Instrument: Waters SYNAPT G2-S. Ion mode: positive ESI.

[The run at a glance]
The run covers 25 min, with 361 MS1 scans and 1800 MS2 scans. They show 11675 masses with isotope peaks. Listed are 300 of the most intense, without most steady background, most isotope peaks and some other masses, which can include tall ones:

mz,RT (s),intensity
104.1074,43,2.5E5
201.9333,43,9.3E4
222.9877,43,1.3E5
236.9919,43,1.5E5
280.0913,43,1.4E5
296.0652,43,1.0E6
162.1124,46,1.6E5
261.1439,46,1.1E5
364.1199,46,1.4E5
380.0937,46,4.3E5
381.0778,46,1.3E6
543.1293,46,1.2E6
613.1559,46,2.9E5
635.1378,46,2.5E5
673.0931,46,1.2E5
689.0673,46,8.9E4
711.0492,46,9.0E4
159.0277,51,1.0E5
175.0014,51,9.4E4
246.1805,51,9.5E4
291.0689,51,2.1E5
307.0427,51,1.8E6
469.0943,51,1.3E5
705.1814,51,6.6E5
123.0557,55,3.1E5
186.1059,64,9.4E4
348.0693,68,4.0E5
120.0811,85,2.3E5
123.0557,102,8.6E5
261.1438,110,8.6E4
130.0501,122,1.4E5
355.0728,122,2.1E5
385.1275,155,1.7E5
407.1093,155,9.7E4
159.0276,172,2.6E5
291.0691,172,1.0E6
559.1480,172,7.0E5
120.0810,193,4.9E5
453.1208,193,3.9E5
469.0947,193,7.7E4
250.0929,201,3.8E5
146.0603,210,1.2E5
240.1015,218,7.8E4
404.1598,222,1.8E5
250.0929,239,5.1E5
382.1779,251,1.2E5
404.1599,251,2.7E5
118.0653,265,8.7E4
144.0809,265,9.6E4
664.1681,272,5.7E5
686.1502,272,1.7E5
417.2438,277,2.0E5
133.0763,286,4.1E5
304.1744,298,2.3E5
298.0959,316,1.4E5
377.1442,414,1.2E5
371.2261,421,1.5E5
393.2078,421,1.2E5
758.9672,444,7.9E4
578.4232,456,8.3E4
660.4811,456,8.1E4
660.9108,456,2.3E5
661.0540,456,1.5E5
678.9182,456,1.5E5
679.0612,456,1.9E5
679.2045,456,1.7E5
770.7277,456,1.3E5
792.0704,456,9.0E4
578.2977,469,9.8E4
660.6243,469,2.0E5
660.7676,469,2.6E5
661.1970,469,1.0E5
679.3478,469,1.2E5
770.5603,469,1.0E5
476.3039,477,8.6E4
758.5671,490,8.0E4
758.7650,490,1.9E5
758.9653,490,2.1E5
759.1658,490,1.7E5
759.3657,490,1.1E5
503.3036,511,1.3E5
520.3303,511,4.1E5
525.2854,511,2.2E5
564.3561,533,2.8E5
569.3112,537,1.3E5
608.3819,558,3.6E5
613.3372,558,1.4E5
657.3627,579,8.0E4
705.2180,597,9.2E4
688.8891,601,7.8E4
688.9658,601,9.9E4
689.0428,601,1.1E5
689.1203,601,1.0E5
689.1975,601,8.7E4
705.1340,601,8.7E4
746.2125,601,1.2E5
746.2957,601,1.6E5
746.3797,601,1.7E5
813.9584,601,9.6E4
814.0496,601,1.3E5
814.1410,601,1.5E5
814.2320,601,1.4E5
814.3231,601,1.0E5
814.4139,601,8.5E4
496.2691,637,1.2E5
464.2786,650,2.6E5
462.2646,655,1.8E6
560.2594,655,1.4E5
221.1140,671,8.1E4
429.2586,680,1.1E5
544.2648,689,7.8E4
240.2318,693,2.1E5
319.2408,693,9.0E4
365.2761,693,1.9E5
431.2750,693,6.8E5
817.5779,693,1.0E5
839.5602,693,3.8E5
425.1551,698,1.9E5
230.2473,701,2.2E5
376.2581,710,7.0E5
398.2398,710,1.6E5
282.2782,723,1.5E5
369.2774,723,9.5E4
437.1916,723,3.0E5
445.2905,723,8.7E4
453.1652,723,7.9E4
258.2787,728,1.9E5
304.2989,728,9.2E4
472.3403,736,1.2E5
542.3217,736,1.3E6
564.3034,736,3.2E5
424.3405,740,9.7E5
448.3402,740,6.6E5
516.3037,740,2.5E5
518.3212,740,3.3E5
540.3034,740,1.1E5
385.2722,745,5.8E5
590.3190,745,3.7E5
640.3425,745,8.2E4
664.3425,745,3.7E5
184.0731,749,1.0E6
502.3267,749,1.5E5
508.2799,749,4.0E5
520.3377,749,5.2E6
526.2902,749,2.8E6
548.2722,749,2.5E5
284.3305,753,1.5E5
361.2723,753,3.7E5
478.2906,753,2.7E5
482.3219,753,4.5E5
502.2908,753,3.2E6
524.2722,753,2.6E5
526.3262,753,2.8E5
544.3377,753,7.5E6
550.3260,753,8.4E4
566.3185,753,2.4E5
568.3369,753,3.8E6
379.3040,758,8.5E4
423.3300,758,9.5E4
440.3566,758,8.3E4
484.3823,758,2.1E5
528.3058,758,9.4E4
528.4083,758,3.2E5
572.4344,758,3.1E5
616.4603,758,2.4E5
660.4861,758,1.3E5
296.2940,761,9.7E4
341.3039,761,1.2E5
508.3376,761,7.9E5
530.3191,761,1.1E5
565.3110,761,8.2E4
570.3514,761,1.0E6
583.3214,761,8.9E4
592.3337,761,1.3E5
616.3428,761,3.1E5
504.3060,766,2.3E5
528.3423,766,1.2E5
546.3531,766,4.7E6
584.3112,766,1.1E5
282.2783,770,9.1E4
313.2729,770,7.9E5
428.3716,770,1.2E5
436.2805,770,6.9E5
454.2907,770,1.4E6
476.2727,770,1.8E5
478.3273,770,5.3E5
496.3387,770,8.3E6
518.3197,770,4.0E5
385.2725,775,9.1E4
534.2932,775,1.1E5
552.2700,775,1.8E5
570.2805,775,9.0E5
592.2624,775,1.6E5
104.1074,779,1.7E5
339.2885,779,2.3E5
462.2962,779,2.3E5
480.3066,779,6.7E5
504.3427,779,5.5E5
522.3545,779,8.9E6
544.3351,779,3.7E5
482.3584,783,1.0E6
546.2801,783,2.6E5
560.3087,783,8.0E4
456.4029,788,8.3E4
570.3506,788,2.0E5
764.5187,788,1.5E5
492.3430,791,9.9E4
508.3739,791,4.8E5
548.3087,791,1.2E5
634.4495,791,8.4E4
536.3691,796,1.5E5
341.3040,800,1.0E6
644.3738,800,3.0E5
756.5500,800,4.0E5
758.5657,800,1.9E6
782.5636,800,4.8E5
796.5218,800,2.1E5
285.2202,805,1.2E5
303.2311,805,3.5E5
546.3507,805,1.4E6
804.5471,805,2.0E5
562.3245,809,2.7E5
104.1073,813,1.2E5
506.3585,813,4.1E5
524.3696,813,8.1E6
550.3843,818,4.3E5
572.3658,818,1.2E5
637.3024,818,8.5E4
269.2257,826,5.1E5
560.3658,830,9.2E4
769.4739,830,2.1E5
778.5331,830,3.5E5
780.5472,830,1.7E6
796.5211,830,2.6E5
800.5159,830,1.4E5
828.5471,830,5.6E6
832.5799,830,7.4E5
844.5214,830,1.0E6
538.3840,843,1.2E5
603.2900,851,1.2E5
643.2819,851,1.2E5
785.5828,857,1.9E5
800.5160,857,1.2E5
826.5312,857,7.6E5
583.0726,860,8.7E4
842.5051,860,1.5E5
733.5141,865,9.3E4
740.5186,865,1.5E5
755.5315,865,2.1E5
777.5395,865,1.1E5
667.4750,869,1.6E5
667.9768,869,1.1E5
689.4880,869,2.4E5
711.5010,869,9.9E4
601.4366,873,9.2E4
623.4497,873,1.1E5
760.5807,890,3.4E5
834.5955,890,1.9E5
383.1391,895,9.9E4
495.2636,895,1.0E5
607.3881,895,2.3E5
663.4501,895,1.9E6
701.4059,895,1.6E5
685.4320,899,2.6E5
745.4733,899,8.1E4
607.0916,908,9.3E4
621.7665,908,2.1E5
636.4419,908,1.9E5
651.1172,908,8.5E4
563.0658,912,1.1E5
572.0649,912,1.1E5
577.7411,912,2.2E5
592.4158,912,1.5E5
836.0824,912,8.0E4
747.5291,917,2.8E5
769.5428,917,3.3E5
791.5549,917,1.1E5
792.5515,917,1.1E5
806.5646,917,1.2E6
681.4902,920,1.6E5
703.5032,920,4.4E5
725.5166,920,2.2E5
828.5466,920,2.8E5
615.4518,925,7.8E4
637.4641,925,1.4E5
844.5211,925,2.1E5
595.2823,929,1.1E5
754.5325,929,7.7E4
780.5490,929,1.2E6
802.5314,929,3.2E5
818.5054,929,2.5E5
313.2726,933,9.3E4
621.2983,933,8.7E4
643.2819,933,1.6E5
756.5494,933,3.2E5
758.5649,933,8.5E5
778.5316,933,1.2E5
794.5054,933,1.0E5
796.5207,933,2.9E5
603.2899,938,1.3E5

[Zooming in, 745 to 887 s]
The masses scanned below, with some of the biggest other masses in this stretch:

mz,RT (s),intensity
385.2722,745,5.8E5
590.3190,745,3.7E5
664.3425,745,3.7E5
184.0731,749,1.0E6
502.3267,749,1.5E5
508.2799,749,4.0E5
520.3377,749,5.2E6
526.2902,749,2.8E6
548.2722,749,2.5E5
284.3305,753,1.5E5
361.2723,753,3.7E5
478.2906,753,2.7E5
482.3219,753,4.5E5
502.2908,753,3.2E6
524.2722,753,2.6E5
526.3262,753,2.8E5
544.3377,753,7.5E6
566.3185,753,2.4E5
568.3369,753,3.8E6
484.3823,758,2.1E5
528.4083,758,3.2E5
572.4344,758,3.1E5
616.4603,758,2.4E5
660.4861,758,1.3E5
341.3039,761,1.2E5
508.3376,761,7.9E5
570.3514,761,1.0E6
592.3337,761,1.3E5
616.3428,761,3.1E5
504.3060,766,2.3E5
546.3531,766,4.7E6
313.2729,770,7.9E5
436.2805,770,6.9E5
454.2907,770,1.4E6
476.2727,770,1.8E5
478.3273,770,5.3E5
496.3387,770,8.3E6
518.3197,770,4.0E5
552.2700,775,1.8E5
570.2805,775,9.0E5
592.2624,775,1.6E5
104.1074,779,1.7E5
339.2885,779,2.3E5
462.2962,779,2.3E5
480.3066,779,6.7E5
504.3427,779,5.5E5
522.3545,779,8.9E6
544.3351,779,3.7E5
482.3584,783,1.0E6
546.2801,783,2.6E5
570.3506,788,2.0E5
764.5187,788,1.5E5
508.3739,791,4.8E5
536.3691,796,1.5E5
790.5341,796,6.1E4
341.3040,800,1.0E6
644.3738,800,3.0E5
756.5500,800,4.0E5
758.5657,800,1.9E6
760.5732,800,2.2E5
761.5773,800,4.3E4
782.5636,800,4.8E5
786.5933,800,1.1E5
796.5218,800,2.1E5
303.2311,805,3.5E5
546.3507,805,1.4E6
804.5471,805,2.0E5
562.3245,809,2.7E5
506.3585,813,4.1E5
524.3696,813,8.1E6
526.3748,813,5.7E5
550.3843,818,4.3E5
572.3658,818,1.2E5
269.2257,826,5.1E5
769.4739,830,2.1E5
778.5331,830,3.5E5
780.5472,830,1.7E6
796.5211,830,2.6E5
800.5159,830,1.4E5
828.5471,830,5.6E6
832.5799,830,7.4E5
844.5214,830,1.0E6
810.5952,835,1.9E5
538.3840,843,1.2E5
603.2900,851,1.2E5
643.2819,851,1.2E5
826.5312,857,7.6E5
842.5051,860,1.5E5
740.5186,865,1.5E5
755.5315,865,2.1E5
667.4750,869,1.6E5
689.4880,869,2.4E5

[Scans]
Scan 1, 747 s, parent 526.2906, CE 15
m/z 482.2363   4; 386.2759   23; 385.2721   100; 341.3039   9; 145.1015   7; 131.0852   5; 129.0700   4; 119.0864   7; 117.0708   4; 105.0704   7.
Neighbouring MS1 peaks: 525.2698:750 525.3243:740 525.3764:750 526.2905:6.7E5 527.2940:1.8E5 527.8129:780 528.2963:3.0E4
Lipid: LPE 22:6 (C27H44NO7P, [M+H]+). The chain is known only by its carbons and double bonds.
Peak assignments: 341.3039: C21H41O3+ | 145.1015: C11H13+ | 131.0852: C10H11+ | 119.0864: C9H11+ | 105.0704: C8H9+

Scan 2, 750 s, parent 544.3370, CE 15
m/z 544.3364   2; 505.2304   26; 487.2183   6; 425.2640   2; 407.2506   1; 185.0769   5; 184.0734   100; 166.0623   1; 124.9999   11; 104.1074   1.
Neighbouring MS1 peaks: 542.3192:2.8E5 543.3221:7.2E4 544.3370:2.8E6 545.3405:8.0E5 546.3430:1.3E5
Likely formula C28H50NO7P ([M+H]+, ion C28H51NO7P+). Class: Glycerophospholipids.
Peak assignments: 544.3364: C28H51NO7P+ (precursor) | 184.0734: C5H15NO4P+ | 124.9999: C2H6O4P+

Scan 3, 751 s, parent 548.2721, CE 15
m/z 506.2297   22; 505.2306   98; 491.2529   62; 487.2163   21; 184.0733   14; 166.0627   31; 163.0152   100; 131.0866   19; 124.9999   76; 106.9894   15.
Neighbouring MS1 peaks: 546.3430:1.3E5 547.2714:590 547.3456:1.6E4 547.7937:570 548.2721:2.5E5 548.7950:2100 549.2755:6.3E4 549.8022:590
Appears at about the same time as scan 1, and the two masses fit one molecule, C27H44NO7P, as [M+H]+ there and [M+Na]+ here. So this ion is probably C27H44NNaO7P+.
Peak assignments: 506.2297: C24H38NNaO7P+ (C3H6 lost) | 491.2529: C25H41NaO6P+ (C2H3NO lost) | 131.0866: C10H11+ | 106.9894: C2H4O3P+

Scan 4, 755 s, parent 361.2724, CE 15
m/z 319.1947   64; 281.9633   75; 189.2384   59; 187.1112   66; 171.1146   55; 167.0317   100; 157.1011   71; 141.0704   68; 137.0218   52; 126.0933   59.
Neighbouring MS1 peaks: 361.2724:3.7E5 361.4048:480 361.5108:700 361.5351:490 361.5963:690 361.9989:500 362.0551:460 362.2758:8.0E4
Ion formula probably C23H37O3+. Much of the strong signal is not assigned to this ion.

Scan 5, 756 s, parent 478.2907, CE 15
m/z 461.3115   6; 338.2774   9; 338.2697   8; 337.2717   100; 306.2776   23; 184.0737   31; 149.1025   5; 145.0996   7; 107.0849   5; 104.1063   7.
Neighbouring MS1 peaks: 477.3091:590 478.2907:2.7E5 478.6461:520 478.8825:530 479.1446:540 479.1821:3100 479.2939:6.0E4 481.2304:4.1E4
Ion formula probably C23H45NO7P+. A better scan would help confirm this.

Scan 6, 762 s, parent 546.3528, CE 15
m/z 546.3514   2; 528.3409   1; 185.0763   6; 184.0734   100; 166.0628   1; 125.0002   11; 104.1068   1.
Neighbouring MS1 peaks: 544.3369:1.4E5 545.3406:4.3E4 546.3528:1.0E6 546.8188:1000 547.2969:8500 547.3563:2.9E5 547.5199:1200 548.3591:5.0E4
Likely formula C28H52NO7P ([M+H]+, ion C28H53NO7P+). Class: Glycerophospholipids.
Peak assignments: 546.3514: C28H53NO7P+ (precursor) | 184.0734: C5H15NO4P+ | 125.0002: C2H6O4P+

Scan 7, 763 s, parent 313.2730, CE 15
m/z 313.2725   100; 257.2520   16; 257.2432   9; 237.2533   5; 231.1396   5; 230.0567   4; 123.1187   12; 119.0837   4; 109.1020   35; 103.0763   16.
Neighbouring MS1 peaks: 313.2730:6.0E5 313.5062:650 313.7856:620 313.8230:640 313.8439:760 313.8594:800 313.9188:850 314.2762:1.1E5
Ion formula probably C19H37O3+.

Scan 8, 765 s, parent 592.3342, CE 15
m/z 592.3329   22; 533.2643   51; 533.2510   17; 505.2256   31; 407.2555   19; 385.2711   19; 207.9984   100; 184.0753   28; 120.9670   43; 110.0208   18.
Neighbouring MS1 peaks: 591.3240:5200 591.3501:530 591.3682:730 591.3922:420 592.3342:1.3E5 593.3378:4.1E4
A weak lead: LPC 22:5, C30H52NO7P, [M+Na]+. Another ion of the same compound would help confirm this.
Peak assignments: 592.3329: C30H52NNaO7P+ (precursor) | 533.2643: C27H43NaO7P+ (C3H9N lost) | 207.9984: C3H8NNaO6P+ | 184.0753: C12H10NO+ | 110.0208: C3H5NNaO2+

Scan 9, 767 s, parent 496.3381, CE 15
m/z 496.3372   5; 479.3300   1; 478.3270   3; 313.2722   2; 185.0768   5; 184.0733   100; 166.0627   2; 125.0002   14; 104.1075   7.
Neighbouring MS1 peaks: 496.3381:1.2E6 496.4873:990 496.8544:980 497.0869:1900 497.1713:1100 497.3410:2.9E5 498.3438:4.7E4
LPC 16:0, C24H50NO7P, [M+H]+; lysophosphatidylcholine by its class-specific fragments. The spectrum gives chain length, not branching or attachment site.
Peak assignments: 496.3372: C24H51NO7P+ (precursor) | 184.0733: C5H15NO4P+ | 125.0002: C2H6O4P+ | 104.1075: C5H14NO+

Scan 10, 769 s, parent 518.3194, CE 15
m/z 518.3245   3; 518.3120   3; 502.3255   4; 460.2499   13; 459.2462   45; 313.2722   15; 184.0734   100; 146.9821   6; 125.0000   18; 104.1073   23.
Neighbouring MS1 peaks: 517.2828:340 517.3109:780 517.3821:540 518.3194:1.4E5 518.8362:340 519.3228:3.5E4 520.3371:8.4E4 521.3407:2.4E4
Comes out with scan 9, and together they fit one molecule, C24H50NO7P, as [M+H]+ there and [M+Na]+ here. That would make the ion C24H50NNaO7P+.
Peak assignments: 518.3245: C24H50NNaO7P+ (precursor) | 146.9821: C2H5NaO4P+ | 104.1073: C5H14NO+

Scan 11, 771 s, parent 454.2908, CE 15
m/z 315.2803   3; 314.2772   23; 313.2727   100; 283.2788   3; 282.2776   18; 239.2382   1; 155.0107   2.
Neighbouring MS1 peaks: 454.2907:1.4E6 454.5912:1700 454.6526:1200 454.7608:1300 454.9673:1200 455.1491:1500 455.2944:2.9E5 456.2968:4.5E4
lysophosphatidylethanolamine; LPE 16:0; C21H44NO7P; [M+H]+. The spectrum gives chain length, not branching or attachment site.
Peak assignments: 313.2727: C19H37O3+

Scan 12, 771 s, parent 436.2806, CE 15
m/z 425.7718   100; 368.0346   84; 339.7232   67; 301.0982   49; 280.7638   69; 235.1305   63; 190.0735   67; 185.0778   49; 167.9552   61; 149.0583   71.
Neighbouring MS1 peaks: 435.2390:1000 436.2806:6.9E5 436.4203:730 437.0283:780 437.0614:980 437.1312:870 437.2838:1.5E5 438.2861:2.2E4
The ion is C21H43NO6P+. Another ion of the same compound would help confirm this. Much of the strong signal is not assigned to this ion.

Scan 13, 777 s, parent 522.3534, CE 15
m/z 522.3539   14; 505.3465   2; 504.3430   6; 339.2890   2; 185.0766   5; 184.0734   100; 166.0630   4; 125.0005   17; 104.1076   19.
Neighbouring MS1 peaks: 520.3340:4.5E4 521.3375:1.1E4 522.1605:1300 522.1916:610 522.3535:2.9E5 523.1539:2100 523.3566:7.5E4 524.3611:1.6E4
Level 3: LPC 18:1 | C26H52NO7P | [M+H]+.
Peak assignments: 522.3539: C26H53NO7P+ (precursor) | 184.0734: C5H15NO4P+ | 125.0005: C2H6O4P+ | 104.1076: C5H14NO+

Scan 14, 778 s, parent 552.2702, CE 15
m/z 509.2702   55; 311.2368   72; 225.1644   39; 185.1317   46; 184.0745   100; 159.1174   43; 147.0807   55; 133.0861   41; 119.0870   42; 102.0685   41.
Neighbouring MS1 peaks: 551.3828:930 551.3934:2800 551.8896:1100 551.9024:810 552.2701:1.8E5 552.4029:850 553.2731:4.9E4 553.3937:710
Probably LPS 22:6, C28H44NO9P, as [M+H-H2O]+. Another ion of the same compound would help confirm this.
Peak assignments: 311.2368: C22H31O+ | 225.1644: C17H21+ | 184.0745: C5H15NO4P+ | 159.1174: C12H15+ | 147.0807: C10H11O+

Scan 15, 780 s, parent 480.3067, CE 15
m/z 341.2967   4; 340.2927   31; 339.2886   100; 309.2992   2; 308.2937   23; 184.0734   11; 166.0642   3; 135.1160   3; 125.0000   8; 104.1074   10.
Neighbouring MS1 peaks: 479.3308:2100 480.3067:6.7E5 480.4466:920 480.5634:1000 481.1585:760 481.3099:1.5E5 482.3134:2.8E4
The ion is C23H47NO7P+.
Peak assignments: 339.2886: C21H39O3+ | 184.0734: C5H15NO4P+ | 125.0000: C2H6O4P+ | 104.1074: C5H14NO+

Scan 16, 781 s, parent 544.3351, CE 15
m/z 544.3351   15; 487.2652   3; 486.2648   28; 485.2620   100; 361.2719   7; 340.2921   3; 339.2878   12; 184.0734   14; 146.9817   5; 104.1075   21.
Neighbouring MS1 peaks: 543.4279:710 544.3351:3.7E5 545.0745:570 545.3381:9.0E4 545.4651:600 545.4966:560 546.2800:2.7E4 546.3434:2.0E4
Comes out with scan 13, and together they fit one molecule, C26H52NO7P, as [M+H]+ there and [M+Na]+ here. That would make the ion C26H52NNaO7P+.

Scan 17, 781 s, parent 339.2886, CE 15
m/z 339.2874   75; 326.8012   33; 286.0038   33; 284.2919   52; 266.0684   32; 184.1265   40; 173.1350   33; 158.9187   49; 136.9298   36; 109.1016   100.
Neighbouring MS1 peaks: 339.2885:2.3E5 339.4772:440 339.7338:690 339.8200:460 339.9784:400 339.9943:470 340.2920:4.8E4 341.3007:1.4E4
Elutes with scan 15, which has this ion among its fragments, so it may be a piece broken off in the ion source. Going by this scan only: Small ions: 109.1016 C8H13+.

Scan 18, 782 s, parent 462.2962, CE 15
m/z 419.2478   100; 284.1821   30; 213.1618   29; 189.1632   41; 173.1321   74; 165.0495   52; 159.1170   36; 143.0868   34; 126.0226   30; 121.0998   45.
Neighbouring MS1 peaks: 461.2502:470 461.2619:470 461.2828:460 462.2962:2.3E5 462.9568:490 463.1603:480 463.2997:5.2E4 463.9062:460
The ion is C23H45NO6P+. Another ion of the same compound would help confirm this.

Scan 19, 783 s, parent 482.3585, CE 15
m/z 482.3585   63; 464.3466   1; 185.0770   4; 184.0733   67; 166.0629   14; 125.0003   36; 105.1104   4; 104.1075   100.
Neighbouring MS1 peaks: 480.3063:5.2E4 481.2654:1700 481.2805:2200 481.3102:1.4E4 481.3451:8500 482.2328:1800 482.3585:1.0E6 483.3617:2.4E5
Lipid LPC O-16:0 (C24H52NO6P, [M+H]+); chains and positions are not fixed.
Peak assignments: 482.3585: C24H53NO6P+ (precursor) | 184.0733: C5H15NO4P+ | 166.0629: C5H13NO3P+ | 125.0003: C2H6O4P+ | 104.1075: C5H14NO+

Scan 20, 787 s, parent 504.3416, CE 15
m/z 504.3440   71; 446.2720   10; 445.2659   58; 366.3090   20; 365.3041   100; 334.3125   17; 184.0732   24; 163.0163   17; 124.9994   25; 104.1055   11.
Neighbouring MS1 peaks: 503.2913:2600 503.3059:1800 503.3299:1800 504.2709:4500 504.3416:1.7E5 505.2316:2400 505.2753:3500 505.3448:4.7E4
Ion formula probably C26H51NO6P+. A better scan would help confirm this.
Peak assignments: 504.3440: C26H51NO6P+ (precursor) | 365.3041: C23H41O3+ | 334.3125: C22H40NO+ | 184.0732: C5H15NO4P+ | 163.0163: C5H8O4P+ | 124.9994: C2H6O4P+

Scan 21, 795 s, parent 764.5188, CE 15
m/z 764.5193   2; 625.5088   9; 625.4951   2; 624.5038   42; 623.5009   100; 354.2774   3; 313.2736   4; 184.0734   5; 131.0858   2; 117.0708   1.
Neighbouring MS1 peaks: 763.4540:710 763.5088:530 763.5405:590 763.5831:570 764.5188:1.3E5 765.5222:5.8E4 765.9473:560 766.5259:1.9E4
The ion is C43H75NO8P+.

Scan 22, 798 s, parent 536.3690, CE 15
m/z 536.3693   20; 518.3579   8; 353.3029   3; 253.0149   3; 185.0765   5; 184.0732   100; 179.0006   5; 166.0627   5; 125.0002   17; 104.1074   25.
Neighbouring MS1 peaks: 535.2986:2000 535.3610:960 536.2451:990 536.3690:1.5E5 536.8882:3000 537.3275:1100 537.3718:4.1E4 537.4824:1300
Lipid: LPC 19:1 (C27H54NO7P, [M+H]+).
Peak assignments: 536.3693: C27H55NO7P+ (precursor) | 184.0732: C5H15NO4P+ | 166.0627: C5H13NO3P+ | 125.0002: C2H6O4P+ | 104.1074: C5H14NO+

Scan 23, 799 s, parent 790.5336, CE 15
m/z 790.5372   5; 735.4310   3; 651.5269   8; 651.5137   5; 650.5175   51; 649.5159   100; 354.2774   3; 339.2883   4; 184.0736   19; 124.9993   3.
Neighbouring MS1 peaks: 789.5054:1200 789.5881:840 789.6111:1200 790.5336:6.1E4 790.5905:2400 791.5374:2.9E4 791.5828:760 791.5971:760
The ion is C45H77NO8P+.

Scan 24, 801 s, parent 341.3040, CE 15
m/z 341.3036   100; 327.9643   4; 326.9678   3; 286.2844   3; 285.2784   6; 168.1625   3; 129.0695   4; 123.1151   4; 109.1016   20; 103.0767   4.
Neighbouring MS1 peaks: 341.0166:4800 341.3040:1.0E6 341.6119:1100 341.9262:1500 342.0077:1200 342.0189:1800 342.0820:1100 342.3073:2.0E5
Ion formula probably C21H41O3+.

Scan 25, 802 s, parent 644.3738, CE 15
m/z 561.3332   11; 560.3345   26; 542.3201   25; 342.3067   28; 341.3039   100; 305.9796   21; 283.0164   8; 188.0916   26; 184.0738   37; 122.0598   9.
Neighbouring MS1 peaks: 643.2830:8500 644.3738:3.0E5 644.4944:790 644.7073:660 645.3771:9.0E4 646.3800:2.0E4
Likely formula C29H58NO12P ([M+H]+, ion C29H59NO12P+). Class: Glycerophospholipids.
Peak assignments: 560.3345: C28H51NO8P+ | 341.3039: C21H41O3+ | 188.0916: C8H14NO4+ | 184.0738: C5H15NO4P+ | 122.0598: C7H8NO+
Possible structures for C29H58NO12P [M+H]+ (probability): CCCCCCCCCCCCCCCCCC(=O)OCC(O)COP(=O)(O)OCCNCC1(O)OCC(O)C(O)C1O (0.32) | CCCCCCCCCCCCCCCCCC(=O)OC(CO)COP(=O)(O)OCCNCC1(O)OCC(O)C(O)C1O (0.17) | other (0.51)

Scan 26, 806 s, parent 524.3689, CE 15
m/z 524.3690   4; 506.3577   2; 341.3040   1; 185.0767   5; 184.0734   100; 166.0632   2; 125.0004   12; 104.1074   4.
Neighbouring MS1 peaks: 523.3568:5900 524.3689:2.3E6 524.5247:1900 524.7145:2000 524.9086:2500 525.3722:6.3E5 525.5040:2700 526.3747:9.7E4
Fragments are those of a lysophosphatidylcholine. Mass fits LPC 18:0, C26H54NO7P, as [M+H]+.
Peak assignments: 524.3690: C26H55NO7P+ (precursor) | 184.0734: C5H15NO4P+ | 125.0004: C2H6O4P+

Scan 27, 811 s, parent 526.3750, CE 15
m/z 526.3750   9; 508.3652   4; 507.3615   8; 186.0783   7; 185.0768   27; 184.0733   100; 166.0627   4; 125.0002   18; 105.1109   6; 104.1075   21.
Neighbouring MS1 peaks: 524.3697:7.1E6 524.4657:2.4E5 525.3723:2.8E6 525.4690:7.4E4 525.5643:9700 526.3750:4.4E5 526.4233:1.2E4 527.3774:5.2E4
Ion formula probably C26H55NO7P+. Class: Glycerophospholipids. The selected precursor is its M+2 isotope peak.

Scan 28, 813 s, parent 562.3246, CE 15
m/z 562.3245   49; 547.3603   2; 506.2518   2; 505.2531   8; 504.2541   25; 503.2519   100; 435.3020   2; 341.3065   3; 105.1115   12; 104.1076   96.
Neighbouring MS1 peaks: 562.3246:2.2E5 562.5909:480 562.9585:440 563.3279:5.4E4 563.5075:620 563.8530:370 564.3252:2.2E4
Appears at about the same time as scan 26, and together they fit one molecule, C26H54NO7P, as [M+H]+ there and [M+K]+ here. Probably LPC 18:0, C26H54NO7P, as [M+K]+.
Peak assignments: 562.3245: C26H54KNO7P+ (precursor) | 503.2519: C23H45KO7P+ (C3H9N lost) | 104.1076: C5H14NO+

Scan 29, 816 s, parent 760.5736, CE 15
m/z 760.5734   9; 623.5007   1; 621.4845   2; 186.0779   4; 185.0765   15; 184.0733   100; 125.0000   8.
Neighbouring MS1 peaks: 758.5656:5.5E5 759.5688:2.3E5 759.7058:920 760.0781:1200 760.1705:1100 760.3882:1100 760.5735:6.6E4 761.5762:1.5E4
A weak lead: PC 34:2, C42H80NO8P, [M+H]+. The selected precursor is its M+2 isotope peak.

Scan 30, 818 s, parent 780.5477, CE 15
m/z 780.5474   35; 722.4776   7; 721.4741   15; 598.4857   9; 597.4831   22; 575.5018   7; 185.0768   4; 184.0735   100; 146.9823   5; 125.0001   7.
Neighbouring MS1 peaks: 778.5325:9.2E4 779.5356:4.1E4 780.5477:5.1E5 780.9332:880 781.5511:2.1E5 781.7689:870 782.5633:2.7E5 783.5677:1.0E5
Ion formula probably C42H80NNaO8P+. Class: Glycerophospholipids.
Peak assignments: 780.5474: C42H80NNaO8P+ (precursor) | 146.9823: C2H5NaO4P+

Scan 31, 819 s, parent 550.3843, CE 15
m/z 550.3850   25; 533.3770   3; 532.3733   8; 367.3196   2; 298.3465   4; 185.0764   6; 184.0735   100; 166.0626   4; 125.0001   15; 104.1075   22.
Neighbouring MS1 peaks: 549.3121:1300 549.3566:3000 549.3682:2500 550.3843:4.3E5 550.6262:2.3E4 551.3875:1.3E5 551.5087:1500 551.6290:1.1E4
lysophosphatidylcholine; LPC 20:1; C28H56NO7P; [M+H]+.
Peak assignments: 550.3850: C28H57NO7P+ (precursor) | 298.3465: C20H44N+ | 184.0735: C5H15NO4P+ | 166.0626: C5H13NO3P+ | 125.0001: C2H6O4P+ | 104.1075: C5H14NO+

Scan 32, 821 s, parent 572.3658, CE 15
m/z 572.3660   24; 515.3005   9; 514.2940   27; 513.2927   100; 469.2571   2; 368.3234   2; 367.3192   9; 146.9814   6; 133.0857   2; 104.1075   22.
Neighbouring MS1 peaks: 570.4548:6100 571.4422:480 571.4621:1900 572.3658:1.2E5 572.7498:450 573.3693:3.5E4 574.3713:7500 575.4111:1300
Comes out with scan 31, and the two masses fit one molecule, C28H56NO7P, as [M+H]+ there and [M+Na]+ here. So this ion is probably C28H56NNaO7P+.

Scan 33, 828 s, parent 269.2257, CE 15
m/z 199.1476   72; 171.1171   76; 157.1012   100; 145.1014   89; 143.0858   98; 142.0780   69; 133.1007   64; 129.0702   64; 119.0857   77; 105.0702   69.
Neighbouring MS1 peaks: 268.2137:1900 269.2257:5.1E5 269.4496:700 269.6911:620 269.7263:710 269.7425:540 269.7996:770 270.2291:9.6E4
The ion is C20H29+.
Peak assignments: 199.1476: C15H19+ (C5H10 lost) | 171.1171: C13H15+ (C7H14 lost) | 157.1012: C12H13+ | 145.1014: C11H13+ | 143.0858: C11H11+ | 142.0780: C11H10+• | 133.1007: C10H13+ | 129.0702: C10H9+ | 119.0857: C9H11+ | 105.0702: C8H9+

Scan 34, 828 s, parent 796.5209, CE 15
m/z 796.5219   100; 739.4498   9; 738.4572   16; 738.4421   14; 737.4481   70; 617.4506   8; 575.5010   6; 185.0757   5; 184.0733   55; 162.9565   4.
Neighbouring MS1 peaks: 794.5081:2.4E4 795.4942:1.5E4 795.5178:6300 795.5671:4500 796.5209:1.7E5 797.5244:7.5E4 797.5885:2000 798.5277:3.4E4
The ion is C42H80KNO8P+. Another ion of the same compound would help confirm this.

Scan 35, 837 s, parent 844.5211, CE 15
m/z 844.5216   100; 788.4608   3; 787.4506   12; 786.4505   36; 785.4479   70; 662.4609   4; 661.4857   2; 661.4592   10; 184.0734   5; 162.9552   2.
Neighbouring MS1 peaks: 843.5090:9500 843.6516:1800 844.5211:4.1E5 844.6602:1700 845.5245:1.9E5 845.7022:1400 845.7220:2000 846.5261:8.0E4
The ion is C46H80KNO8P+. Another ion of the same compound would help confirm this.

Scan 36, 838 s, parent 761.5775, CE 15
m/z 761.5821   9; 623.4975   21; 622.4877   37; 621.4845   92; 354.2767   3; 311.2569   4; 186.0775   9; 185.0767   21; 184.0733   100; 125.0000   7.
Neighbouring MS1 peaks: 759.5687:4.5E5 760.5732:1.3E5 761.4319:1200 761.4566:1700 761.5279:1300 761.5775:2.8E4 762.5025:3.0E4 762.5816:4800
Likely formula C41H78NO8P ([M+NH4]+, ion C41H82N2O8P+). Class: Glycerophospholipids.
Peak assignments: 761.5821: C41H82N2O8P+ (precursor) | 621.4845: C34H70O7P+ | 184.0733: C5H15NO4P+ | 125.0000: C2H6O4P+

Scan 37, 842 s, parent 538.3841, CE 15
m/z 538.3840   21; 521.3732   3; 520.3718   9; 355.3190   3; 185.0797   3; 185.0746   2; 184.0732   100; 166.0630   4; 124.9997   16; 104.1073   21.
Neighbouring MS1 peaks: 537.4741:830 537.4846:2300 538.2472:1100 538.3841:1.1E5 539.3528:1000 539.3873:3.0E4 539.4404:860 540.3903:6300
Fragments are those of a lysophosphatidylcholine. Mass fits LPC 19:0, C27H56NO7P, as [M+H]+.
Peak assignments: 538.3840: C27H57NO7P+ (precursor) | 184.0732: C5H15NO4P+ | 166.0630: C5H13NO3P+ | 124.9997: C2H6O4P+ | 104.1073: C5H14NO+

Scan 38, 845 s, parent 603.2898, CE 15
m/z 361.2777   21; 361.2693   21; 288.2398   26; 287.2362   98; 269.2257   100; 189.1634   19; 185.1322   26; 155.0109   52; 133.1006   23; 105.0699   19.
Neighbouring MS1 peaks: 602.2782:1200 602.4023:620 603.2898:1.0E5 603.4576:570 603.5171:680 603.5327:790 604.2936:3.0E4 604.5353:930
Ion formula probably C29H48O11P+.
Peak assignments: 287.2362: C20H31O+ | 269.2257: C20H29+ | 189.1634: C14H21+ | 185.1322: C14H17+ | 155.0109: C3H8O5P+ | 133.1006: C10H13+ | 105.0699: C8H9+

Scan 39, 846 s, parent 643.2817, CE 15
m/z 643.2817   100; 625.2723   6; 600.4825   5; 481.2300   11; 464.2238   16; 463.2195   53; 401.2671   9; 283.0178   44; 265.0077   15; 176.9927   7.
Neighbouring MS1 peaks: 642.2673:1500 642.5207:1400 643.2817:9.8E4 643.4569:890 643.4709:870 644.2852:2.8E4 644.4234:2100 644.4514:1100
No confident match or formula.

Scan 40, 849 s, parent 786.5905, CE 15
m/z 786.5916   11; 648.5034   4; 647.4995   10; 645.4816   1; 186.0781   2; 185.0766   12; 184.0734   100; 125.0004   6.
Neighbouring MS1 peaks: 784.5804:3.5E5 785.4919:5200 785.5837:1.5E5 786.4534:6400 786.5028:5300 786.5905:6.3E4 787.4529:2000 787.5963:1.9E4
Probably PC 36:3, C44H82NO8P, as [M+H]+. The selected precursor is its M+2 isotope peak.

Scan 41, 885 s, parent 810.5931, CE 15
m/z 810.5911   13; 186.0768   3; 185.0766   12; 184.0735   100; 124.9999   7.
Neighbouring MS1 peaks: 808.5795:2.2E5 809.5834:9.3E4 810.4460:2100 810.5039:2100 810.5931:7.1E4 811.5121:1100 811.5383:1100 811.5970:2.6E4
Likely formula C46H84NO8P ([M+H]+, ion C46H85NO8P+).
Peak assignments: 184.0735: C5H15NO4P+ | 124.9999: C2H6O4P+

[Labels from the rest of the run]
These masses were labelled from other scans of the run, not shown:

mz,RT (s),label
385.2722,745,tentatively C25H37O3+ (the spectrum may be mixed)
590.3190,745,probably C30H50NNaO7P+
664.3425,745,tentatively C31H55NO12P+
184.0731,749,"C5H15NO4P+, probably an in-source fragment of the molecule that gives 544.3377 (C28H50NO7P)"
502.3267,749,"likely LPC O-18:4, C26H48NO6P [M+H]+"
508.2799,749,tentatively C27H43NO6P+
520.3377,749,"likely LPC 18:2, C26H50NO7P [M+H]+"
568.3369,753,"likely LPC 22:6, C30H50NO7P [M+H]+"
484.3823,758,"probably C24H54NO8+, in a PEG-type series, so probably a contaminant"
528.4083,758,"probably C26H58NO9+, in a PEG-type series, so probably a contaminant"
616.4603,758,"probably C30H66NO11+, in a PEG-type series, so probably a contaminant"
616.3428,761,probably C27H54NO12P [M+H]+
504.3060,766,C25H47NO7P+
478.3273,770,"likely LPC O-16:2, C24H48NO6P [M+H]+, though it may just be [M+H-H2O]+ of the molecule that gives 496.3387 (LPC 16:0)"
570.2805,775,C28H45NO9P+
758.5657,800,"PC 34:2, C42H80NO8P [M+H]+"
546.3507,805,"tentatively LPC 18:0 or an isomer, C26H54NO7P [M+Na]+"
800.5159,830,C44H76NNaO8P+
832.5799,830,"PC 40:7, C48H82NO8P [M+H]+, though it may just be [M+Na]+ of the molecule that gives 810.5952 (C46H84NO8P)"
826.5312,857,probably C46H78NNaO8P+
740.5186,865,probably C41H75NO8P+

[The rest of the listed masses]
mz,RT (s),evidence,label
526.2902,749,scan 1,"LPE 22:6, C27H44NO7P [M+H]+"
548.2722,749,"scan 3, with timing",probably [M+Na]+ of the molecule that gives 526.2902 (LPE 22:6)
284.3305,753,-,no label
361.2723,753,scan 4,tentatively C23H37O3+ (the spectrum may be mixed)
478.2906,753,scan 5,tentatively C23H45NO7P+
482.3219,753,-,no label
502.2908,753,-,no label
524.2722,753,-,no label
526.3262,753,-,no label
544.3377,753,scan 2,probably C28H50NO7P [M+H]+
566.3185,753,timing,probably [M+Na]+ of the molecule that gives 544.3377 (C28H50NO7P)
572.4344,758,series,"probably an ethoxylated polymer, in a series 44.026 Da apart in neutral mass"
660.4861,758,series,"probably an ethoxylated polymer, in a series 44.026 Da apart in neutral mass"
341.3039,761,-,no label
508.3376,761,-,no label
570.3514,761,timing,probably [M+H]+ of the molecule that gives 592.3337 (tentatively LPC 22:5)
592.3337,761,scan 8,"tentatively LPC 22:5, C30H52NO7P [M+Na]+"
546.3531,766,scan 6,probably C28H52NO7P [M+H]+
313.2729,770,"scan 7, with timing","C19H37O3+, probably an in-source fragment of the molecule that gives 454.2907 (LPE 16:0)"
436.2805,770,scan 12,probably C21H43NO6P+ (the spectrum may be mixed)
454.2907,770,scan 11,"LPE 16:0, C21H44NO7P [M+H]+"
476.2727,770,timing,probably [M+Na]+ of the molecule that gives 454.2907 (LPE 16:0)
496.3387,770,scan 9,"LPC 16:0, C24H50NO7P [M+H]+"
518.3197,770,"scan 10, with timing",probably [M+Na]+ of the molecule that gives 496.3387 (LPC 16:0)
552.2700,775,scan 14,"likely LPS 22:6, C28H44NO9P [M+H-H2O]+"
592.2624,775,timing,probably [M+Na]+ of the molecule that gives 552.2700 (likely LPS 22:6)
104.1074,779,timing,probably an in-source fragment of the molecule that gives 522.3545 (LPC 18:1)
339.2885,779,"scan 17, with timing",probably an in-source fragment of the molecule that gives 480.3066 (C23H47NO7P+)
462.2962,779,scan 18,probably C23H45NO6P+
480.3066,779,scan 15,C23H47NO7P+
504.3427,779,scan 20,tentatively C26H51NO6P+
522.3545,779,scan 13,"LPC 18:1, C26H52NO7P [M+H]+"
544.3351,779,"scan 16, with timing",probably [M+Na]+ of the molecule that gives 522.3545 (LPC 18:1)
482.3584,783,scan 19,"LPC O-16:0, C24H52NO6P [M+H]+"
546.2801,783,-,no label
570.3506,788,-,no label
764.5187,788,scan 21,probably C43H75NO8P+
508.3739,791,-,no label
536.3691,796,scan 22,"LPC 19:1, C27H54NO7P [M+H]+"
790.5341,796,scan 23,probably C45H77NO8P+
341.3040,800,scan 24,tentatively C21H41O3+
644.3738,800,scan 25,probably C29H58NO12P [M+H]+
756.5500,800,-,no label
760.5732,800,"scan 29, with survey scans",probably an isotope peak of 758.5657
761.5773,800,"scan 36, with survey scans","probably an isotope peak of 758.5657, and not the ion that its scan alone suggests"
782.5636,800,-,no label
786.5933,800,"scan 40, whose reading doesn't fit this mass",no label
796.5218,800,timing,probably [M+K]+ of the molecule that gives 758.5657 (PC 34:2)
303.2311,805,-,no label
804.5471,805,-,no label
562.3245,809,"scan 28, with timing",probably [M+K]+ of the molecule that gives 524.3696 (LPC 18:0)
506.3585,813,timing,probably [M+H-H2O]+ of the molecule that gives 524.3696 (LPC 18:0)
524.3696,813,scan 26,"LPC 18:0, C26H54NO7P [M+H]+"
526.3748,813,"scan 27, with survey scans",probably an isotope peak of 524.3696
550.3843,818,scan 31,"LPC 20:1, C28H56NO7P [M+H]+"
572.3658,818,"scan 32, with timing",probably [M+Na]+ of the molecule that gives 550.3843 (LPC 20:1)
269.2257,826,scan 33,C20H29+
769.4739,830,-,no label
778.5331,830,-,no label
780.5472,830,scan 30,tentatively C42H80NNaO8P+
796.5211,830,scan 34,probably C42H80KNO8P+
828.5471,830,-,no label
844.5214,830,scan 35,probably C46H80KNO8P+
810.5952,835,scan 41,probably C46H84NO8P [M+H]+
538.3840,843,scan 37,"LPC 19:0, C27H56NO7P [M+H]+"
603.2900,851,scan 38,tentatively C29H48O11P+
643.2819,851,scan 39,no label
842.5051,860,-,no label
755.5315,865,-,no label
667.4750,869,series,"probably an ethoxylated polymer, in a series 44.026 Da apart in neutral mass"
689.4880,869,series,"probably an ethoxylated polymer, in a series 44.026 Da apart in neutral mass"

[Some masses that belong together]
- At 749 s, 2 masses probably come from one molecule, LPE 22:6 (C27H44NO7P): 526.2902 [M+H]+ and 548.2722 [M+Na]+.
- At 753 s, 3 masses probably come from one molecule, C28H50NO7P: 544.3377 [M+H]+, 566.3185 [M+Na]+ and 184.0731 fragment.
- At 761 s, 2 masses probably come from one molecule, tentatively LPC 22:5 (C30H52NO7P): 592.3337 [M+Na]+ and 570.3514 [M+H]+.
- At 770 s, 2 masses probably come from one molecule, LPC 16:0 (C24H50NO7P): 496.3387 [M+H]+ and 518.3197 [M+Na]+.
- At 770 s, 3 masses probably come from one molecule, LPE 16:0 (C21H44NO7P): 454.2907 [M+H]+, 476.2727 [M+Na]+ and 313.2729 fragment.
- At 775 s, 2 masses probably come from one molecule, likely LPS 22:6 (C28H44NO9P): 552.2700 [M+H-H2O]+ and 592.2624 [M+Na]+.
- At 779 s, 3 masses probably come from one molecule, LPC 18:1 (C26H52NO7P): 522.3545 [M+H]+, 544.3351 [M+Na]+ and 104.1074 fragment.
- At 800 s, 2 masses probably come from one molecule, PC 34:2 (C42H80NO8P): 758.5657 [M+H]+ and 796.5218 [M+K]+.
- At 813 s, 3 masses probably come from one molecule, LPC 18:0 (C26H54NO7P): 524.3696 [M+H]+, 562.3245 [M+K]+ and 506.3585 [M+H-H2O]+.
- At 818 s, 2 masses probably come from one molecule, LPC 20:1 (C28H56NO7P): 550.3843 [M+H]+ and 572.3658 [M+Na]+.